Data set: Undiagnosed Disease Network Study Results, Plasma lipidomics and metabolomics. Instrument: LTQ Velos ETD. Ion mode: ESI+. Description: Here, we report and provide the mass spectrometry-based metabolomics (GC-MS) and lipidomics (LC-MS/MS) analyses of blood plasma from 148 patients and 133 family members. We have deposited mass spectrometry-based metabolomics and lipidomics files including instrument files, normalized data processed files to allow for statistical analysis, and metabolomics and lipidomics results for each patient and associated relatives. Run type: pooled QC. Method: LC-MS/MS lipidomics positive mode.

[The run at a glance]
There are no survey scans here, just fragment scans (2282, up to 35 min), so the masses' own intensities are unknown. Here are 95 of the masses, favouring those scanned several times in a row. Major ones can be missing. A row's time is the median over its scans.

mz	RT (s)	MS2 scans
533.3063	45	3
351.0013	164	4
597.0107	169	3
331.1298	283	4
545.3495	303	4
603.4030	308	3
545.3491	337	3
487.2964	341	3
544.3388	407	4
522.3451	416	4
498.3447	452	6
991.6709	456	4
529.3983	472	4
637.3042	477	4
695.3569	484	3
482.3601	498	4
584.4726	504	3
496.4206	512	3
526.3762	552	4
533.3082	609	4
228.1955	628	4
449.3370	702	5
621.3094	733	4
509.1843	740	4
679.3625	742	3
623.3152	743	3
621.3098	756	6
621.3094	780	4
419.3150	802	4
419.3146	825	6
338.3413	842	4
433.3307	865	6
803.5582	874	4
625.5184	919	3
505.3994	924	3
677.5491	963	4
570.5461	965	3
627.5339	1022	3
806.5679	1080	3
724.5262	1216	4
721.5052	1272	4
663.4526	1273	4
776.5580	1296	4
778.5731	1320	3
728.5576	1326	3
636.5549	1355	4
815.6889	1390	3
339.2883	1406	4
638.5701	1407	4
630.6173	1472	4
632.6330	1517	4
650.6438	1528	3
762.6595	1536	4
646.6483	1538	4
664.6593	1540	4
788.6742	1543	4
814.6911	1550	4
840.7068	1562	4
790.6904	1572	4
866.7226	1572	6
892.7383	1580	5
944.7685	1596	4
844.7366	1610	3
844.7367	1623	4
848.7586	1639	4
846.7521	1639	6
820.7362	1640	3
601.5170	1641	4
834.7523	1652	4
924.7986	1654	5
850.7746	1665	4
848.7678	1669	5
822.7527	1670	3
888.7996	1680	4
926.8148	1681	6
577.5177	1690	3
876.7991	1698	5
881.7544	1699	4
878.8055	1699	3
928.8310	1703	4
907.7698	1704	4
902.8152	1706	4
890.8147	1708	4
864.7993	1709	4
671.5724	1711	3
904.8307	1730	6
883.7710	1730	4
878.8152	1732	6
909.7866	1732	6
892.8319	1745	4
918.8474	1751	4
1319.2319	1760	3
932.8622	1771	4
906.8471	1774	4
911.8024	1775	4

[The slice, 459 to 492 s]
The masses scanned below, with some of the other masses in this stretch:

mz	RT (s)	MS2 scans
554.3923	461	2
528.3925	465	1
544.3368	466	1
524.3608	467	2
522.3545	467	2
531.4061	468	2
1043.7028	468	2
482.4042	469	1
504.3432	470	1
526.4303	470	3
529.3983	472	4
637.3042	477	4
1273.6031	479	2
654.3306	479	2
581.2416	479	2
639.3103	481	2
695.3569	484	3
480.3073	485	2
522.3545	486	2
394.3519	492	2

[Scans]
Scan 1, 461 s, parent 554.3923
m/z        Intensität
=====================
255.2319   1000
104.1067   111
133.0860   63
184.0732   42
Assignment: Ion formula probably C26H57N3O7P+. A better scan would help confirm this. Estimated probability 0.66.

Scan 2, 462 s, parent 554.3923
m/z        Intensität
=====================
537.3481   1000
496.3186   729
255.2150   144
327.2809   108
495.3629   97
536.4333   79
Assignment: Ion formula probably C26H57N3O7P+. A better scan would help confirm this.

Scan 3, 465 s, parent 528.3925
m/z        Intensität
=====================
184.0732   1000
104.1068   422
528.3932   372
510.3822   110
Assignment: Losses from the precursor: H2O to 510.3822. By mass alone: 104.1068 C5H14NO+. Possible markers: 104.1068 (choline).

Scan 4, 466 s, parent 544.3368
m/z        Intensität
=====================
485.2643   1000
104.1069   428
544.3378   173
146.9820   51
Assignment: Losses from the precursor: C3H9N to 485.2643. A weak lead: LPC 18:1, C26H52NO7P, [M+Na]+. This ion alone may not settle the call. Estimated probability 0.51.

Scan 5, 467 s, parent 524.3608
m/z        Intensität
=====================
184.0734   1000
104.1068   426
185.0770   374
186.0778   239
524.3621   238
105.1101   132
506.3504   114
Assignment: Losses from the precursor: H2O to 506.3504. Composition C26H53NO7P+; not identified further. Estimated probability 0.91. Class: Glycerophospholipids. What was isolated is the M+2 isotope of that ion.

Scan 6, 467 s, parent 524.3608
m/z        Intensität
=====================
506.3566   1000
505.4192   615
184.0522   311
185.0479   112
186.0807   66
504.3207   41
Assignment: Ion formula probably C26H53NO7P+. What was isolated is the M+2 isotope of that ion.

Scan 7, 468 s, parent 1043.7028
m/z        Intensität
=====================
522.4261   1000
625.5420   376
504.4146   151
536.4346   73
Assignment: Elutes with scan 4, and together they fit one molecule, C26H52NO7P, as [M+Na]+ there and [2M+H]+ here. The ion is then C52H105N2O14P2+.

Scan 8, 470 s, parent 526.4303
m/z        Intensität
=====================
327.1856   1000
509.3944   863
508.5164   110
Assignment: Composition C27H60NO8+; not identified further. A better scan would help confirm this.

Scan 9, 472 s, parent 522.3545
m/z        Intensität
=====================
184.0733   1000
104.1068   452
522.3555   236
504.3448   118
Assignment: Comes out with scan 4, and the two masses fit one molecule, C26H52NO7P, as [M+Na]+ there and [M+H]+ here. Fragments: 184.0733 C5H15NO4P+, 104.1068 C5H14NO+. lysophosphatidylcholine; LPC 18:1; C26H52NO7P; [M+H]+.

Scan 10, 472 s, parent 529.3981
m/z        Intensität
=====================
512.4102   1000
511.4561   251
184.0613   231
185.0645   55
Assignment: Ion formula probably C32H53N2O4+. A better scan would help confirm this. Much of the strong signal is not assigned to this ion.

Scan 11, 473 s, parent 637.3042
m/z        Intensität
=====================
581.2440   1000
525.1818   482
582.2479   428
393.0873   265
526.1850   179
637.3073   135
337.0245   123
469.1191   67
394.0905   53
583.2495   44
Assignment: Losses from the precursor: C4H8 to 581.2440. Assigned ions: 581.2440 C29H43O8P2+, 525.1818 C25H35O8P2+, 469.1191 C21H27O8P2+, 393.0873 C15H23O8P2+. Ion formula probably C33H51O8P2+. Estimated probability 0.58.
Chance of each structure for C33H50O8P2 [M+H]+:
- 47% CC(C)(C)c1ccc(OP2(=O)OCC3(CO2)COP(=O)(Oc2ccc(C(C)(C)C)cc2C(C)(C)C)OC3)c(C(C)(C)C)c1
- 53% something else

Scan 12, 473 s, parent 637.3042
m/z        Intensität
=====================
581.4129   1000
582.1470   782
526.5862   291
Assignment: Ion formula probably C33H51O8P2+. This ion alone may not settle the call. Much of the strong signal is not assigned to this ion.

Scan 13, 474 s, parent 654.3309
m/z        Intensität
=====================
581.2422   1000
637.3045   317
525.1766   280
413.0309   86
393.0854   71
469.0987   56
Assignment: Losses from the precursor: NH3 to 637.3045. Assigned ions: 637.3045 C33H51O8P2+, 581.2422 C29H43O8P2+, 393.0854 C15H23O8P2+. Ion formula probably C33H54NO8P2+. Estimated probability 0.58.
Chance of each structure for C33H50O8P2 [M+NH4]+:
- 33% CC(C)(C)c1ccc(OP2(=O)OCC3(CO2)COP(=O)(Oc2ccc(C(C)(C)C)cc2C(C)(C)C)OC3)c(C(C)(C)C)c1
- 67% something else

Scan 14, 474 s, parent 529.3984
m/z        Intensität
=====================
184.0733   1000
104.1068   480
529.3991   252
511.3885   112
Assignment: Losses from the precursor: H2O to 511.3885. Tentative formulas, best first: C32H53N2O4+, score 0.82; C25H58N2O7P+, score 0.15. The first would be C32H52N2O4 as [M+H]+. Assuming C32H53N2O4+: assigned product ions: 511.3885 C32H51N2O3+, 104.1068 C5H14NO+.

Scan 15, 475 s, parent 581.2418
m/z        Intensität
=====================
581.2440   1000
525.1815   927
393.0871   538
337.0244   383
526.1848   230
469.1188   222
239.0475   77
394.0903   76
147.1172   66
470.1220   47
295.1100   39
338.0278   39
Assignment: Losses from the precursor: C4H8 to 525.1815. By mass alone: 147.1172 C11H15+.

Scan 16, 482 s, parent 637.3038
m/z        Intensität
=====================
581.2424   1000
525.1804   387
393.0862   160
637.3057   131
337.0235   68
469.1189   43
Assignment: Losses from the precursor: C4H8 to 581.2424. Ion formula probably C33H51O8P2+. This ion alone may not settle the call. Estimated probability 0.67.

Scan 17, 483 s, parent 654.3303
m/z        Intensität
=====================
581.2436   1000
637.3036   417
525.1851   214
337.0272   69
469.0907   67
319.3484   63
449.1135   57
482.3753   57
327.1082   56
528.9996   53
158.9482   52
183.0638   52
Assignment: Losses from the precursor: NH3 to 637.3036. Fragment formulas: 637.3036 C33H51O8P2+, 581.2436 C29H43O8P2+, 158.9482 C4O5P+. Ion formula probably C33H54NO8P2+. Estimated probability 0.58.
Chance of each structure for C33H50O8P2 [M+NH4]+:
- 33% CC(C)(C)c1ccc(OP2(=O)OCC3(CO2)COP(=O)(Oc2ccc(C(C)(C)C)cc2C(C)(C)C)OC3)c(C(C)(C)C)c1
- 67% something else

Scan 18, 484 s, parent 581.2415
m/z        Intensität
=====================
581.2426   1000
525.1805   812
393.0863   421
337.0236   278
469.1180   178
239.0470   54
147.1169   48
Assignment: Losses from the precursor: C4H8 to 525.1805. By mass alone: 147.1169 C11H15+. Tentative formulas, best first: C29H43O8P2+, score 0.20.

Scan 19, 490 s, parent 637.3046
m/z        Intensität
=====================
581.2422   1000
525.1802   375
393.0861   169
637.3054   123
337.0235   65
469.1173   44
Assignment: Losses from the precursor: C4H8 to 581.2422. Ion formula probably C33H51O8P2+. This ion alone may not settle the call. Estimated probability 0.67.

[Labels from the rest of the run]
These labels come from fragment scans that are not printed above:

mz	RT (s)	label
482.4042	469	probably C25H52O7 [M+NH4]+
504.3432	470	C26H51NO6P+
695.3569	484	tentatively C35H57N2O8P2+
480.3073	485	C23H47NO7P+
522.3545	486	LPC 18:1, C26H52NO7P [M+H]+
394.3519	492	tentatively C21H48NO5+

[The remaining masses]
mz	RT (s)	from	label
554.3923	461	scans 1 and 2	tentatively C26H57N3O7P+
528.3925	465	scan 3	unlabelled
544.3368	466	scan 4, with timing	probably [M+Na]+ of the molecule that gives 522.3545 (LPC 18:1)
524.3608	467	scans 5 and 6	perhaps an isotope peak of C26H53NO7P+
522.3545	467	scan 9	LPC 18:1, C26H52NO7P [M+H]+
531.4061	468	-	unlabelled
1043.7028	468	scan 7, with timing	probably [2M+H]+ of the molecule that gives 522.3545 (LPC 18:1)
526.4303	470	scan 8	probably C27H60NO8+
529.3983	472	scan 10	tentatively C32H53N2O4+ (the spectrum may be mixed)
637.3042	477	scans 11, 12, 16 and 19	tentatively C33H51O8P2+
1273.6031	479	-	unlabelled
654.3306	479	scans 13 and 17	tentatively C33H54NO8P2+
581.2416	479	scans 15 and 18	unlabelled
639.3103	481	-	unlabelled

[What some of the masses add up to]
- At 467 s, 3 masses probably come from one molecule, LPC 18:1 (C26H52NO7P): 522.3545 [M+H]+, 544.3368 [M+Na]+ and 1043.7028 [2M+H]+.